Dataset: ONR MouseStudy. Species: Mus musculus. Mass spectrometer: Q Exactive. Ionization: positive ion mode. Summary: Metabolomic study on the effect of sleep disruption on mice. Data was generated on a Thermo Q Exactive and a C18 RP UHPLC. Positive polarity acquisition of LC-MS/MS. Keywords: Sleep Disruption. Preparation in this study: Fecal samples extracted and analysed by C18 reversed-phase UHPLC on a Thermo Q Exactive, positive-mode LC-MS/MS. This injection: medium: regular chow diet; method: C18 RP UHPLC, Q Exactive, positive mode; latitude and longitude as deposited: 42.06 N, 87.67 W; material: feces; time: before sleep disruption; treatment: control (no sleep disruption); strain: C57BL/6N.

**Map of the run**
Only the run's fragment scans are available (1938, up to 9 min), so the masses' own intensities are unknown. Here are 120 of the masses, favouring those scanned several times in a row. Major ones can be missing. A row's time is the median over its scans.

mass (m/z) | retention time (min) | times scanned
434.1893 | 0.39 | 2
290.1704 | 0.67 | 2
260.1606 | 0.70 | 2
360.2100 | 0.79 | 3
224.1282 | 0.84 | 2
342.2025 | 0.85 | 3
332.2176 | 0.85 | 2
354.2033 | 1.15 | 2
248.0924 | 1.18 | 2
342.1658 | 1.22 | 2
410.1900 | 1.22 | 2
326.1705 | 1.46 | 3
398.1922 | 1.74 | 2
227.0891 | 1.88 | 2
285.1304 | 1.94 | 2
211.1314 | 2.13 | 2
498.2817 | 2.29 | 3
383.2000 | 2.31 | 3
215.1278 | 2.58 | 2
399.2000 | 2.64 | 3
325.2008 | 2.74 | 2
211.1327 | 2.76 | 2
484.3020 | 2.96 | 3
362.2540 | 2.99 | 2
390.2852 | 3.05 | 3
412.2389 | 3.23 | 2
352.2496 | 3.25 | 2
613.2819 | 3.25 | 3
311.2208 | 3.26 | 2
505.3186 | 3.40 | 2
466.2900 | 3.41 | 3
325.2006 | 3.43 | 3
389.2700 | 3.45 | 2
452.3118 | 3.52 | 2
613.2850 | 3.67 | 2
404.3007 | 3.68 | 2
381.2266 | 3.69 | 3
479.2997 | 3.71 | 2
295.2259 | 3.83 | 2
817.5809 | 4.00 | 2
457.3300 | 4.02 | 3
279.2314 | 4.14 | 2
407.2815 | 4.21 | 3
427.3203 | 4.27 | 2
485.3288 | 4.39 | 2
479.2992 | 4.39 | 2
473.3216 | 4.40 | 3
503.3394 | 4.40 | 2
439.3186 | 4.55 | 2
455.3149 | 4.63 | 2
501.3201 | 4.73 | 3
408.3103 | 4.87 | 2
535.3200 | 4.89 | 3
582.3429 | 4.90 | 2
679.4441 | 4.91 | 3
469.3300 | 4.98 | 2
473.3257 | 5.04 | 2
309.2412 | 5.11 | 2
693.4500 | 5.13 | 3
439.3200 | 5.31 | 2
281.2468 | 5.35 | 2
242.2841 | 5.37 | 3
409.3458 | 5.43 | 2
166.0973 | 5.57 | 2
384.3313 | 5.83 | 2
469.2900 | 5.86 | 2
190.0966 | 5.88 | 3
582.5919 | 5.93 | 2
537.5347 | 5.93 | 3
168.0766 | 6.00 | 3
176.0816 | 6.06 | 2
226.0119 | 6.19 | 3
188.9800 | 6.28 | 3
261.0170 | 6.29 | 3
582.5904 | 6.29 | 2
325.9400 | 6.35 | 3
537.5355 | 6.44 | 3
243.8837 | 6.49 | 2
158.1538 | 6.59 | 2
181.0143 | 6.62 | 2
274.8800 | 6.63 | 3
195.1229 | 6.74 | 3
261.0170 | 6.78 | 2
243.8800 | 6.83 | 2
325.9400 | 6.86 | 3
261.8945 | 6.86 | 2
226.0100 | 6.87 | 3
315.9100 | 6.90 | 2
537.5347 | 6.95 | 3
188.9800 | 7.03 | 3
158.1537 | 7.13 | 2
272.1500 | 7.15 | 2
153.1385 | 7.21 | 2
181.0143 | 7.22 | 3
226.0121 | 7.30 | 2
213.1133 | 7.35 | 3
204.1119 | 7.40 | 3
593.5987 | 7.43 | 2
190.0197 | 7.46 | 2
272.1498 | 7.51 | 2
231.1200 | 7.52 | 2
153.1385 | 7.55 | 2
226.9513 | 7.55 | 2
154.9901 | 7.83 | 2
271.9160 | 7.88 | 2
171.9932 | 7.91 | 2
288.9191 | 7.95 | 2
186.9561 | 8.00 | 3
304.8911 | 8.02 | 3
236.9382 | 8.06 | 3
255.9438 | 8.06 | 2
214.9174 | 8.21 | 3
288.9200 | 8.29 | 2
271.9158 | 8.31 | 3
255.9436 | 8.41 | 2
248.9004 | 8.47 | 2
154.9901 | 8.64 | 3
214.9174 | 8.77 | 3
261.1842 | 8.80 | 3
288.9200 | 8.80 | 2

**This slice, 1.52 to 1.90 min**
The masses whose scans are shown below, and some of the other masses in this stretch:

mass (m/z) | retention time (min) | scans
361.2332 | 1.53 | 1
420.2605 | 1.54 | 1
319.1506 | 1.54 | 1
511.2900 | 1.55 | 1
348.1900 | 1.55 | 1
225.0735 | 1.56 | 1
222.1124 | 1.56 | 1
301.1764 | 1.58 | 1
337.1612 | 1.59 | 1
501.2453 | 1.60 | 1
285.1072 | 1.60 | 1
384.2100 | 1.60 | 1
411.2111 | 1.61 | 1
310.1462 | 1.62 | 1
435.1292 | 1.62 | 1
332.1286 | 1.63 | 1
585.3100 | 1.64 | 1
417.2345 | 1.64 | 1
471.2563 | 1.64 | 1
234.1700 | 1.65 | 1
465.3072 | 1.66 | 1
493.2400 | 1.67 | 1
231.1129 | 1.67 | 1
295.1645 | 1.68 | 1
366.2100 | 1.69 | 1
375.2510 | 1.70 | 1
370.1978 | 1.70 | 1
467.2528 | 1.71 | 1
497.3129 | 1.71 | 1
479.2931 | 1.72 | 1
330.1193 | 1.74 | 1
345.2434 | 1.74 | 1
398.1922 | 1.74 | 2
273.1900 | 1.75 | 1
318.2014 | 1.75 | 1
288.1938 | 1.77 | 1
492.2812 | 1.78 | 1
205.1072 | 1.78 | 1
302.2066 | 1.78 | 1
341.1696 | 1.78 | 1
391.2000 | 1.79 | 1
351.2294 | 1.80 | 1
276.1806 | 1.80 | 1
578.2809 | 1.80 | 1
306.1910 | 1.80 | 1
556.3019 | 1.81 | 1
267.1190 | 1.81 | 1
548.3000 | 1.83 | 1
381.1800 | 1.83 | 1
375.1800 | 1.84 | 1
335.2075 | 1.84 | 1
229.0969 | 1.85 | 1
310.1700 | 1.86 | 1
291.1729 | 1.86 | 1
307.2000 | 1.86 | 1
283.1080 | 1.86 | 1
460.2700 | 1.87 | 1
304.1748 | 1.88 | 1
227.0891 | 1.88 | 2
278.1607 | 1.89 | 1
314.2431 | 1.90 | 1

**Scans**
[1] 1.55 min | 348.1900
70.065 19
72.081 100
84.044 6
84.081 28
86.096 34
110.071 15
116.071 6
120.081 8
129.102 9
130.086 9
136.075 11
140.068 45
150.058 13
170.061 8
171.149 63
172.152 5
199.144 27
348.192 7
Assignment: Ion formula probably C18H26N3O4+. This ion alone may not settle the call.
Peak formulas, by exact mass: 348.192 = C18H26N3O4+ precursor; 199.144 = C10H19N2O2+; 171.149 = C9H19N2O+; 170.061 = C11H8NO+; 136.075 = C8H10NO+; 130.086 = C6H12NO2+; 129.102 = C6H13N2O+; 120.081 = C8H10N+; 116.071 = C5H10NO2+; 110.071 = C5H8N3+; 86.096 = C5H12N+; 84.081 = C5H10N+; 84.044 = C4H6NO+; 72.081 = C4H10N+; 70.065 = C4H8N+

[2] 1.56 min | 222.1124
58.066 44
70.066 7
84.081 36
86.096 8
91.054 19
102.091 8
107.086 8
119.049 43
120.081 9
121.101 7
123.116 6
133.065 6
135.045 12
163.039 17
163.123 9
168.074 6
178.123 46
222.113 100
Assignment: Ion formula probably C12H16NO3+.
Peak formulas, by exact mass: 222.113 = C12H16NO3+ precursor; 178.123 = C11H16NO+ (loss of CO2); 163.039 = C9H7O3+ (loss of C3H9N); 135.045 = C8H7O2+ (loss of C4H9NO); 133.065 = C9H9O+ (loss of C3H7NO2); 123.116 = C9H15+ (loss of C3HNO3); 120.081 = C8H10N+; 119.049 = C8H7O+; 107.086 = C8H11+; 102.091 = C5H12NO+; 91.054 = C7H7+; 86.096 = C5H12N+; 84.081 = C5H10N+; 70.066 = C4H8N+; 58.066 = C3H8N+

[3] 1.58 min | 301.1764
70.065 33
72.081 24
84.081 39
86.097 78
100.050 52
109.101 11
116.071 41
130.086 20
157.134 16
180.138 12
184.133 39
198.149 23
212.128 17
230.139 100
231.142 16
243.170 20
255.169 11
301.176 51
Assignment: Ion C14H25N2O5+, likely [M+H]+ of C14H24N2O5; structure open.
Peak formulas, by exact mass: 301.176 = C14H25N2O5+ precursor; 255.169 = C13H23N2O3+ (loss of CH2O2); 243.170 = C12H23N2O3+ (loss of C2H2O2); 230.139 = C11H20NO4+ (loss of C3H5NO); 212.128 = C11H18NO3+ (loss of C3H7NO2); 198.149 = C11H20NO2+; 184.133 = C10H18NO2+; 180.138 = C11H18NO+; 157.134 = C8H17N2O+; 130.086 = C6H12NO2+; 116.071 = C5H10NO2+; 109.101 = C8H13+; 86.097 = C5H12N+; 84.081 = C5H10N+; 72.081 = C4H10N+; 70.065 = C4H8N+

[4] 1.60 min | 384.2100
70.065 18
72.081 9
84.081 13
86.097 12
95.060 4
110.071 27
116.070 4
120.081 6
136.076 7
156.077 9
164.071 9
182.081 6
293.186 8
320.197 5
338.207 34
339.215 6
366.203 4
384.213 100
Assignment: Ion C18H30N3O6+, likely [M+H]+ of C18H29N3O6; structure open.
Ranked candidates for C18H29N3O6 [M+H]+: CCCNC(=O)C1OC1C(=O)NC(C(=O)N1CCCC1C(=O)O)C(C)CC (0.19); something else (0.81)
Peak formulas, by exact mass: 384.213 = C18H30N3O6+ precursor; 366.203 = C18H28N3O5+ (loss of H2O); 339.215 = C17H29N3O4+•; 338.207 = C17H28N3O4+ (loss of CH2O2); 320.197 = C17H26N3O3+ (loss of CH2O2 + H2O); 293.186 = C16H25N2O3+ (loss of C2H5NO3); 182.081 = C9H12NO3+; 164.071 = C9H10NO2+; 156.077 = C6H10N3O2+; 136.076 = C8H10NO+; 120.081 = C8H10N+; 116.070 = C5H10NO2+; 110.071 = C5H8N3+; 95.060 = C5H7N2+; 86.097 = C5H12N+; 84.081 = C5H10N+; 72.081 = C4H10N+; 70.065 = C4H8N+

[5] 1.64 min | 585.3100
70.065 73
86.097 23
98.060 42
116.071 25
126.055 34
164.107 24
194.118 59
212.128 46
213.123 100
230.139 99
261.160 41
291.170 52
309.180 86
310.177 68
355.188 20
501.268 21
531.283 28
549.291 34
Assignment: Ion C27H45N4O10+, likely [M+H]+ of C27H44N4O10; structure open.
Ranked candidates for C27H44N4O10 [M+H]+: CC(C)CC(NCC(=O)C(O)C(O)C(O)CO)C(=O)N1CCCC1C(=O)N1CCCC1C(=O)N1CCCC1C(=O)O (in silico) (0.11); CCC(C)C(NCC(=O)C(O)C(O)C(O)CO)C(=O)N1CCCC1C(=O)N1CCCC1C(=O)N1CCCC1C(=O)O (in silico) (0.03); something else (0.86)
Peak formulas, by exact mass: 549.291 = C27H41N4O8+ (loss of 2 H2O); 531.283 = C27H39N4O7+ (loss of 3 H2O); 355.188 = C17H27N2O6+; 310.177 = C15H24N3O4+; 309.180 = C16H25N2O4+; 291.170 = C16H23N2O3+; 261.160 = C15H21N2O2+; 230.139 = C11H20NO4+; 213.123 = C10H17N2O3+; 212.128 = C11H18NO3+; 194.118 = C11H16NO2+; 164.107 = C10H14NO+; 126.055 = C6H8NO2+; 116.071 = C5H10NO2+; 98.060 = C5H8NO+; 86.097 = C5H12N+; 70.065 = C4H8N+

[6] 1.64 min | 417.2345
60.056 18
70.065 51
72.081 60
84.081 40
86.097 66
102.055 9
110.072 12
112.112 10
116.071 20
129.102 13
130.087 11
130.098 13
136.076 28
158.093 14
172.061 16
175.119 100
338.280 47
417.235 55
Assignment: Ion C18H33N4O7+, likely [M+H]+ of C18H32N4O7; structure open. A better scan would help confirm this.
Peak formulas, by exact mass: 417.235 = C18H33N4O7+ precursor; 175.119 = C6H15N4O2+; 172.061 = C7H10NO4+; 158.093 = C6H12N3O2+; 136.076 = C8H10NO+; 130.098 = C5H12N3O+; 130.087 = C6H12NO2+; 129.102 = C6H13N2O+; 116.071 = C5H10NO2+; 112.112 = C7H14N+; 110.072 = C5H8N3+; 102.055 = C4H8NO2+; 86.097 = C5H12N+; 84.081 = C5H10N+; 72.081 = C4H10N+; 70.065 = C4H8N+

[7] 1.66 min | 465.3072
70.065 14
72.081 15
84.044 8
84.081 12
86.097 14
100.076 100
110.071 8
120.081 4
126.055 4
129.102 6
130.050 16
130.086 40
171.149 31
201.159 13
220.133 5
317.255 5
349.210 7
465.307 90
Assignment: Ion C24H41N4O5+, likely [M+H]+ of C24H40N4O5; structure open.
Ranked candidates for C24H40N4O5 [M+H]+: CC(=O)NCCCNCCCCN(CCCNC(=O)C(C)O)C(=O)CCc1ccc(O)cc1 (in silico) (0.11); something else (0.89)
Peak formulas, by exact mass: 465.307 = C24H41N4O5+ precursor; 349.210 = C19H29N2O4+; 317.255 = C15H33N4O3+; 220.133 = C13H18NO2+; 201.159 = C10H21N2O2+; 171.149 = C9H19N2O+; 130.086 = C6H12NO2+; 130.050 = C5H8NO3+; 129.102 = C6H13N2O+; 126.055 = C6H8NO2+; 120.081 = C8H10N+; 110.071 = C5H8N3+; 100.076 = C5H10NO+; 86.097 = C5H12N+; 84.081 = C5H10N+; 84.044 = C4H6NO+; 72.081 = C4H10N+; 70.065 = C4H8N+

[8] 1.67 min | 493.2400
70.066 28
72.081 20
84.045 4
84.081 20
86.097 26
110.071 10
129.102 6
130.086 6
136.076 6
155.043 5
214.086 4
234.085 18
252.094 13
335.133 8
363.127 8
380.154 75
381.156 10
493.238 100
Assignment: Ion formula probably C20H34N6NaO7+.
Peak formulas, by exact mass: 493.238 = C20H34N6NaO7+ precursor; 363.127 = C14H20N4NaO6+; 234.085 = C9H13N3NaO3+; 214.086 = C13H12NO2+; 155.043 = C4H8N2NaO3+; 136.076 = C8H10NO+; 130.086 = C6H12NO2+; 129.102 = C6H13N2O+; 110.071 = C5H8N3+; 86.097 = C5H12N+; 84.081 = C5H10N+; 84.045 = C4H6NO+; 72.081 = C4H10N+; 70.066 = C4H8N+

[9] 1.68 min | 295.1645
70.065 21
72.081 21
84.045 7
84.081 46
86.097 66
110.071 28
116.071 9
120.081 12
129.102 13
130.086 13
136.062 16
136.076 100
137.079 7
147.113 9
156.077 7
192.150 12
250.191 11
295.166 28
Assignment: [M+H]+ of C15H22N2O4; probably H-Tyr-Leu-OH, CC(C)CC(NC(=O)C(N)Cc1ccc(O)cc1)C(=O)O or a near isomer. Class: Carboxylic acids and derivatives.
Peak formulas, by exact mass: 295.166 = C15H23N2O4+ precursor; 192.150 = C13H20O+•; 147.113 = C6H15N2O2+; 136.076 = C8H10NO+; 130.086 = C6H12NO2+; 129.102 = C6H13N2O+; 120.081 = C8H10N+; 116.071 = C5H10NO2+; 86.097 = C5H12N+; 84.081 = C5H10N+; 84.045 = C4H6NO+; 72.081 = C4H10N+; 70.065 = C4H8N+

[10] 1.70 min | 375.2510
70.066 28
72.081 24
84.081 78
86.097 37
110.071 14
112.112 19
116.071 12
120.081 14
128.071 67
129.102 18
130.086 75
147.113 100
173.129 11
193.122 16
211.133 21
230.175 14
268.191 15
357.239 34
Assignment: Fragments with one fitting formula: 147.113 C6H15N2O2+, 120.081 C8H10N+, 116.071 C5H10NO2+, 112.112 C7H14N+, 86.097 C5H12N+, 84.081 C5H10N+, 72.081 C4H10N+, 70.066 C4H8N+. Possible markers: 86.097 (leucine or isoleucine immonium), 84.081 (lysine or pipecolate immonium), 70.066 (proline immonium). Ranked ion formulas (unconfirmed): C19H31N6O2+ 0.11. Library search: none.

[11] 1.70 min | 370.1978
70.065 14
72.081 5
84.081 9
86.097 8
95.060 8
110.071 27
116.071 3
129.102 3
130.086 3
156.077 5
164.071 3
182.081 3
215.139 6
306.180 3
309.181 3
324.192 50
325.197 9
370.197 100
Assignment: Ion C17H28N3O6+, likely [M+H]+ of C17H27N3O6; structure open.
Ranked candidates for C17H27N3O6 [M+H]+: O=C(O)CCCCCCCCC(O)C(=O)NC(Cc1cnc[nH]1)C(=O)O (in silico) (0.09); O=C(O)CCCCCCCC(O)CC(=O)NC(Cc1cnc[nH]1)C(=O)O (in silico) (0.05); something else (0.86)
Peak formulas, by exact mass: 370.197 = C17H28N3O6+ precursor; 324.192 = C16H26N3O4+ (loss of CH2O2); 309.181 = C16H25N2O4+ (loss of CH3NO2); 306.180 = C16H24N3O3+ (loss of CH2O2 + H2O); 215.139 = C10H19N2O3+; 182.081 = C9H12NO3+; 164.071 = C9H10NO2+; 156.077 = C6H10N3O2+; 130.086 = C6H12NO2+; 129.102 = C6H13N2O+; 116.071 = C5H10NO2+; 110.071 = C5H8N3+; 95.060 = C5H7N2+; 86.097 = C5H12N+; 84.081 = C5H10N+; 72.081 = C4H10N+; 70.065 = C4H8N+

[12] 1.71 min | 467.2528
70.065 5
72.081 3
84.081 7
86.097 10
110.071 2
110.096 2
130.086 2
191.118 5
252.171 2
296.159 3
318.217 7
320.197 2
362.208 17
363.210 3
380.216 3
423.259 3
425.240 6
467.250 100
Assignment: Ion formula probably C22H35N4O7+.
Peak formulas, by exact mass: 467.250 = C22H35N4O7+ precursor; 425.240 = C20H33N4O6+ (loss of C2H2O); 423.259 = C21H35N4O5+ (loss of CO2); 380.216 = C19H30N3O5+ (loss of C3H5NO2); 362.208 = C19H28N3O4+; 320.197 = C17H26N3O3+; 318.217 = C18H28N3O2+; 296.159 = C14H22N3O4+; 252.171 = C13H22N3O2+; 191.118 = C11H15N2O+; 130.086 = C6H12NO2+; 110.096 = C7H12N+; 110.071 = C5H8N3+; 86.097 = C5H12N+; 84.081 = C5H10N+; 72.081 = C4H10N+; 70.065 = C4H8N+

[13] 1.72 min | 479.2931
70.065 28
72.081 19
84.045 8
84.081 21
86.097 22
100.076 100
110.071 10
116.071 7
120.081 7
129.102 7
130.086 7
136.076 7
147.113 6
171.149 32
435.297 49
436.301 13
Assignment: Fragments with one fitting formula: 147.113 C6H15N2O2+, 130.086 C6H12NO2+, 120.081 C8H10N+, 116.071 C5H10NO2+, 86.097 C5H12N+, 84.081 C5H10N+, 84.045 C4H6NO+, 72.081 C4H10N+, 70.065 C4H8N+. Possible markers: 86.097 (leucine or isoleucine immonium), 84.081 (lysine or pipecolate immonium), 70.065 (proline immonium). No formula scored well. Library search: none.

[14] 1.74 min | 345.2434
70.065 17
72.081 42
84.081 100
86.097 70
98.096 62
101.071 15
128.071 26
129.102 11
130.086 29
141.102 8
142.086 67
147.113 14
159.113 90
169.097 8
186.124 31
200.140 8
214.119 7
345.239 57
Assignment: Fragments with one fitting formula: 101.071 C4H9N2O+, 98.096 C6H12N+, 86.097 C5H12N+, 84.081 C5H10N+, 72.081 C4H10N+, 70.065 C4H8N+. Possible markers: 86.097 (leucine or isoleucine immonium), 84.081 (lysine or pipecolate immonium), 70.065 (proline immonium). No formula scored well. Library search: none.

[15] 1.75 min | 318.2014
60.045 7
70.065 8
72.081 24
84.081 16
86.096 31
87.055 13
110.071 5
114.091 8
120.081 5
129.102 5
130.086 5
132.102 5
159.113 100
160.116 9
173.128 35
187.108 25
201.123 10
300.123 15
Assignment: Ion C14H28N3O5+, likely [M+H]+ of C14H27N3O5; structure open. Class: Carboxylic acids and derivatives.
Ranked candidates for C14H27N3O5 [M+H]+: Ser-Val-Ile, CCC(C)C(NC(=O)C(NC(=O)C(N)CO)C(C)C)C(=O)O (0.20); Ser-Val-Leu, CC(C)CC(NC(=O)C(NC(=O)C(N)CO)C(C)C)C(=O)O (0.15); Ser-Leu-Val, CC(C)CC(NC(=O)C(N)CO)C(=O)NC(C(=O)O)C(C)C (0.07); something else (0.58)
Peak formulas, by exact mass: 201.123 = C9H17N2O3+; 187.108 = C8H15N2O3+; 173.128 = C8H17N2O2+; 159.113 = C7H15N2O2+; 132.102 = C6H14NO2+; 130.086 = C6H12NO2+; 129.102 = C6H13N2O+; 120.081 = C8H10N+; 114.091 = C6H12NO+; 110.071 = C5H8N3+; 87.055 = C3H7N2O+; 86.096 = C5H12N+; 84.081 = C5H10N+; 72.081 = C4H10N+; 70.065 = C4H8N+; 60.045 = C2H6NO+

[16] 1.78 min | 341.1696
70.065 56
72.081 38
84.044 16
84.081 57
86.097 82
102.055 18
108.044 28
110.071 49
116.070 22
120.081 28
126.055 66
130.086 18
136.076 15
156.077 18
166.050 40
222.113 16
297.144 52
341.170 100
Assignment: Ranked ion formulas (unconfirmed): C16H25N2O6+ 0.83. Top candidate: [M+H]+ of C16H24N2O6. Under C16H25N2O6+: assigned ions: 297.144 C14H21N2O5+, 222.113 C12H16NO3+, 166.050 C8H8NO3+, 136.076 C8H10NO+, 130.086 C6H12NO2+, 126.055 C6H8NO2+, 120.081 C8H10N+, 116.070 C5H10NO2+, 108.044 C6H6NO+, 102.055 C4H8NO2+, 86.097 C5H12N+, 84.081 C5H10N+, 84.044 C4H6NO+, 72.081 C4H10N+, 70.065 C4H8N+. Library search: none.

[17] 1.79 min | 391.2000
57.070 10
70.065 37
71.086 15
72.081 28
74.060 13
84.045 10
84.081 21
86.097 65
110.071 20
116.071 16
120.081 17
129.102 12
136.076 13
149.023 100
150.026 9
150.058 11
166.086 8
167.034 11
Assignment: Fragments with one fitting formula: 120.081 C8H10N+, 116.071 C5H10NO2+, 86.097 C5H12N+, 84.081 C5H10N+, 84.045 C4H6NO+, 74.060 C3H8NO+, 72.081 C4H10N+, 71.086 C5H11+, 70.065 C4H8N+, 57.070 C4H9+. Possible markers: 120.081 (phenylalanine immonium), 86.097 (leucine or isoleucine immonium), 84.081 (lysine or pipecolate immonium). Ranked ion formulas (unconfirmed): C16H31N4O5S+ 0.24. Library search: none.

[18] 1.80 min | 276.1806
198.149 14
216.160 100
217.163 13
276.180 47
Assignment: Ion C13H26NO5+, likely [M+H]+ of C13H25NO5; structure open.
Peak formulas, by exact mass: 276.180 = C13H26NO5+ precursor; 216.160 = C11H22NO3+ (loss of C2H4O2); 198.149 = C11H20NO2+ (loss of C2H6O3)

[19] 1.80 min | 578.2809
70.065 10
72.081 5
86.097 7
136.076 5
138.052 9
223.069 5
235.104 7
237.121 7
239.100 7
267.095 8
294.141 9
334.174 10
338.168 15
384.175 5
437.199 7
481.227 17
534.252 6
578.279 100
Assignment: Ion C25H41N5NaO9+, likely [M+Na]+ of C25H41N5O9; structure open.
Peak formulas, by exact mass: 578.279 = C25H41N5NaO9+ precursor; 534.252 = C23H37N5NaO8+ (loss of C2H4O); 437.199 = C18H30N4NaO7+; 267.095 = C10H16N2NaO5+; 223.069 = C8H12N2NaO4+; 138.052 = C5H9NNaO2+; 136.076 = C8H10NO+; 86.097 = C5H12N+; 72.081 = C4H10N+; 70.065 = C4H8N+

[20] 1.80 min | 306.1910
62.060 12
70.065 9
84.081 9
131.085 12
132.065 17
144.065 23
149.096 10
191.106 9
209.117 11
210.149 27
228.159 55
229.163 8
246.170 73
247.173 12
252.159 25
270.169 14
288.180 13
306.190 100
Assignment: Ion C14H28NO6+, likely [M+H]+ of C14H27NO6; structure open.
Peak formulas, by exact mass: 306.190 = C14H28NO6+ precursor; 288.180 = C14H26NO5+ (loss of H2O); 270.169 = C14H24NO4+ (loss of 2 H2O); 252.159 = C14H22NO3+ (loss of 3 H2O); 246.170 = C12H24NO4+ (loss of C2H4O2); 228.159 = C12H22NO3+ (loss of C2H6O3); 210.149 = C12H20NO2+; 209.117 = C12H17O3+; 191.106 = C12H15O2+; 149.096 = C10H13O+; 144.065 = C6H10NO3+; 132.065 = C5H10NO3+; 131.085 = C10H11+; 84.081 = C5H10N+; 70.065 = C4H8N+; 62.060 = C2H8NO+

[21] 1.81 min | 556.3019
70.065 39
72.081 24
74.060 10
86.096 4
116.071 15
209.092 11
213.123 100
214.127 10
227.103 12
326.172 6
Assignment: Comes out with scan 19, and together they fit one molecule, C25H41N5O9, as [M+Na]+ there and [M+H]+ here. So this ion is probably C25H42N5O9+.
Ranked candidates for C25H41N5O9 [M+H]+: CC(=O)NC(C(=O)NC(C(=O)NC(C(=O)N1CCCC1C(=O)N1CCCC1C(=O)O)C(C)C)C(C)O)C(C)O (in silico) (0.20); something else (0.80)
Peak formulas, by exact mass: 326.172 = C15H24N3O5+; 227.103 = C10H15N2O4+; 213.123 = C10H17N2O3+; 209.092 = C10H13N2O3+; 116.071 = C5H10NO2+; 86.096 = C5H12N+; 74.060 = C3H8NO+; 72.081 = C4H10N+; 70.065 = C4H8N+

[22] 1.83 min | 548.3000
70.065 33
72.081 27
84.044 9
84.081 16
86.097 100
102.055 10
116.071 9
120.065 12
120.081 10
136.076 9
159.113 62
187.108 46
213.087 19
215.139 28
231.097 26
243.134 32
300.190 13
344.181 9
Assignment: Fragments with one fitting formula: 120.081 C8H10N+, 120.065 C4H10NO3+, 116.071 C5H10NO2+, 102.055 C4H8NO2+, 86.097 C5H12N+, 84.081 C5H10N+, 84.044 C4H6NO+, 72.081 C4H10N+, 70.065 C4H8N+. Possible markers: 86.097 (leucine or isoleucine immonium), 84.081 (lysine or pipecolate immonium), 70.065 (proline immonium). No formula scored well. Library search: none.

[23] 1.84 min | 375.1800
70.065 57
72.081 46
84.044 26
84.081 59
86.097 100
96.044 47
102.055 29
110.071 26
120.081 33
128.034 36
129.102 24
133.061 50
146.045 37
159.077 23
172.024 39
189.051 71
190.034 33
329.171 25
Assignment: Fragments with one fitting formula: 128.034 C5H6NO3+, 120.081 C8H10N+, 102.055 C4H8NO2+, 86.097 C5H12N+, 84.081 C5H10N+, 84.044 C4H6NO+, 72.081 C4H10N+, 70.065 C4H8N+. Possible markers: 120.081 (phenylalanine immonium), 86.097 (leucine or isoleucine immonium), 84.081 (lysine or pipecolate immonium). No formula scored well. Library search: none.

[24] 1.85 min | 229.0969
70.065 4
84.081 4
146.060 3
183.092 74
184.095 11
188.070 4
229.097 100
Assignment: Ion formula probably C13H13N2O2+.
Ranked candidates for C13H12N2O2 [M+H]+: CC1=NC(C(=O)O)Cc2c1[nH]c1ccccc21 (0.32); something else (0.68)
Peak formulas, by exact mass: 229.097 = C13H13N2O2+ precursor; 188.070 = C11H10NO2+ (loss of C2H3N); 183.092 = C12H11N2+ (loss of CH2O2); 146.060 = C9H8NO+ (loss of C4H5NO); 70.065 = C4H8N+

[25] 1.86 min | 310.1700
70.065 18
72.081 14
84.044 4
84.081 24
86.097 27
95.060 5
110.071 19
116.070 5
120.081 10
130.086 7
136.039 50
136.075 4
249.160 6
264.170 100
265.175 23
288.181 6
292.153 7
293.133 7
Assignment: Fragments with one fitting formula: 120.081 C8H10N+, 86.097 C5H12N+, 84.081 C5H10N+, 72.081 C4H10N+, 70.065 C4H8N+. Possible markers: 86.097 (leucine or isoleucine immonium), 84.081 (lysine or pipecolate immonium), 70.065 (proline immonium). No formula scored well. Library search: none.

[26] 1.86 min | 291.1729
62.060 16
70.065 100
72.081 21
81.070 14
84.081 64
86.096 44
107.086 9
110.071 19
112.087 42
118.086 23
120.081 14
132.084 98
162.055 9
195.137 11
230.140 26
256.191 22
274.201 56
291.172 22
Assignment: Ion C13H27N2O3S+, likely [M+H]+ of C13H26N2O3S; structure open.
Peak formulas, by exact mass: 291.172 = C13H27N2O3S+ precursor; 195.137 = C12H19O2+; 132.084 = C6H14NS+; 120.081 = C8H10N+; 118.086 = C5H12NO2+; 107.086 = C8H11+; 86.096 = C5H12N+; 84.081 = C5H10N+; 81.070 = C6H9+; 72.081 = C4H10N+; 70.065 = C4H8N+; 62.060 = C2H8NO+

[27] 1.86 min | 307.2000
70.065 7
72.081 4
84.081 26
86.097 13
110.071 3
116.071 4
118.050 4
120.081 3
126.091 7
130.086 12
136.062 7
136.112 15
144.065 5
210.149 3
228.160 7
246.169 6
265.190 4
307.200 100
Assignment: Ion C17H27N2O3+, likely [M+H]+ of C17H26N2O3; structure open.
Ranked candidates for C17H26N2O3 [M+H]+: CC(=O)NC(CCCCNCCCc1ccccc1)C(=O)O (in silico) (0.15); something else (0.85)
Peak formulas, by exact mass: 307.200 = C17H27N2O3+ precursor; 265.190 = C15H25N2O2+ (loss of C2H2O); 228.160 = C12H22NO3+ (loss of C5H5N); 210.149 = C12H20NO2+ (loss of C5H7NO); 144.065 = C6H10NO3+; 136.112 = C9H14N+; 130.086 = C6H12NO2+; 126.091 = C7H12NO+; 120.081 = C8H10N+; 118.050 = C4H8NO3+; 116.071 = C5H10NO2+; 86.097 = C5H12N+; 84.081 = C5H10N+; 72.081 = C4H10N+; 70.065 = C4H8N+

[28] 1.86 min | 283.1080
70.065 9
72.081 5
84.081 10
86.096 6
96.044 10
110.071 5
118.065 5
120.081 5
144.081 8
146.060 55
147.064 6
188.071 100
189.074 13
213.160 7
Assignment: Fragments with one fitting formula: 144.081 C10H10N+, 86.096 C5H12N+, 84.081 C5H10N+, 70.065 C4H8N+. Ranked ion formulas (unconfirmed): C16H15N2O3+ 0.27. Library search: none.

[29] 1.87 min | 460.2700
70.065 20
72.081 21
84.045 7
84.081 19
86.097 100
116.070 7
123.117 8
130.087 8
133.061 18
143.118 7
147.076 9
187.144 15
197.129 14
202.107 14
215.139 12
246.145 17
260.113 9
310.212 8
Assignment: Fragments with one fitting formula: 147.076 C5H11N2O3+, 130.087 C6H12NO2+, 123.117 C9H15+, 116.070 C5H10NO2+, 86.097 C5H12N+, 84.081 C5H10N+, 84.045 C4H6NO+, 72.081 C4H10N+, 70.065 C4H8N+. Possible markers: 86.097 (leucine or isoleucine immonium), 84.081 (lysine or pipecolate immonium), 70.065 (proline immonium). No formula scored well. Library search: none.

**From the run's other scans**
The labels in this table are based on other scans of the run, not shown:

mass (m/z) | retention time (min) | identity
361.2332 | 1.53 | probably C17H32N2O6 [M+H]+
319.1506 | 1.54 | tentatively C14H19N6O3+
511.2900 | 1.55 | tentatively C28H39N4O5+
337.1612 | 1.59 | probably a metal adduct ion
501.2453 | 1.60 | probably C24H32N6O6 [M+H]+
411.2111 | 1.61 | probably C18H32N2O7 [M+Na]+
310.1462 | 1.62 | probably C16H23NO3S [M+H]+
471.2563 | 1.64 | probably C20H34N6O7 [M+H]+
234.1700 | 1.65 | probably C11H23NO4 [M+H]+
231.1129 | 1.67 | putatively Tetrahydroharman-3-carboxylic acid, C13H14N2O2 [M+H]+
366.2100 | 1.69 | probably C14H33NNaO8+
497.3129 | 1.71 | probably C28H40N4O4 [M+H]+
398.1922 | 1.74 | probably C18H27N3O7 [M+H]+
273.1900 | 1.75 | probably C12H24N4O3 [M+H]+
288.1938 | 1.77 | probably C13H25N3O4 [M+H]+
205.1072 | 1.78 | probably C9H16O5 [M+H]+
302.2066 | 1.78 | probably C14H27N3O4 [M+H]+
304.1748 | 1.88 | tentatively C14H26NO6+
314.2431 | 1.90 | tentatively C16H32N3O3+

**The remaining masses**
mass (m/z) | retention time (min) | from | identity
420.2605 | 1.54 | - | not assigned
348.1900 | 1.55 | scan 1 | tentatively C18H26N3O4+
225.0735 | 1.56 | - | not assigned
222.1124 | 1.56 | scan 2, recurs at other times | tentatively C12H16NO3+ (perhaps background, or a peak's tail)
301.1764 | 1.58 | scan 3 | probably C14H24N2O5 [M+H]+
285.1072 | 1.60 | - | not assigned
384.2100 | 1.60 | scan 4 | probably C18H29N3O6 [M+H]+
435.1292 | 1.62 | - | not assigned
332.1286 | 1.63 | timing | probably [M+Na]+ of the molecule that gives 310.1462 (C16H23NO3S)
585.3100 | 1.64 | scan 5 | probably C27H44N4O10 [M+H]+
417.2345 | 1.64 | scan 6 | probably C18H32N4O7 [M+H]+
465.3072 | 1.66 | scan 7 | probably C24H40N4O5 [M+H]+
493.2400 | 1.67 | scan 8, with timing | probably [M+Na]+ of the molecule that gives 471.2563 (C20H34N6O7)
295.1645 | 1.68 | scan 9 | likely H-Tyr-Leu-OH or an isomer, C15H22N2O4 [M+H]+
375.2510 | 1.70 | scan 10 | not assigned
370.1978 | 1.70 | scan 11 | probably C17H27N3O6 [M+H]+
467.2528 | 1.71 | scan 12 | tentatively C22H35N4O7+
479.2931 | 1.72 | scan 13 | not assigned
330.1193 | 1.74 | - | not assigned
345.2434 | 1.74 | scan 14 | not assigned
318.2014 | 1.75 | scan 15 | probably C14H27N3O5 [M+H]+
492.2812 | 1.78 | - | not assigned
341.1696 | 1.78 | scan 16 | not assigned
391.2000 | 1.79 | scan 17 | not assigned
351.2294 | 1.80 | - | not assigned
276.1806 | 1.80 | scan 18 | probably C13H25NO5 [M+H]+
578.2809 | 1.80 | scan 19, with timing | probably [M+Na]+ of the molecule that gives 556.3019 (C25H41N5O9)
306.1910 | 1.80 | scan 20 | probably C14H27NO6 [M+H]+
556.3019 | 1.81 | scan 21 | probably C25H41N5O9 [M+H]+
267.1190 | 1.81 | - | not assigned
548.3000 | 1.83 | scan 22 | not assigned
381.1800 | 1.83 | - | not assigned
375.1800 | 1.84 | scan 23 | not assigned
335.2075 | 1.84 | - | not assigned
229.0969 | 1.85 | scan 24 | tentatively C13H13N2O2+
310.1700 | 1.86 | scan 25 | not assigned
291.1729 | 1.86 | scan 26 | probably C13H26N2O3S [M+H]+
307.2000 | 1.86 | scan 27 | probably C17H26N2O3 [M+H]+
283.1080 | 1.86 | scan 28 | not assigned
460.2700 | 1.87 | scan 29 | not assigned
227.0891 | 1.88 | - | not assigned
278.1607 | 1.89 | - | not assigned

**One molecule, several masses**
- At 1.62 min, 2 masses probably come from one molecule, C16H23NO3S: 310.1462 [M+H]+ and 332.1286 [M+Na]+.
- At 1.64 min, 2 masses probably come from one molecule, C20H34N6O7: 471.2563 [M+H]+ and 493.2400 [M+Na]+.
- At 1.81 min, 2 masses probably come from one molecule, C25H41N5O9: 556.3019 [M+H]+ and 578.2809 [M+Na]+.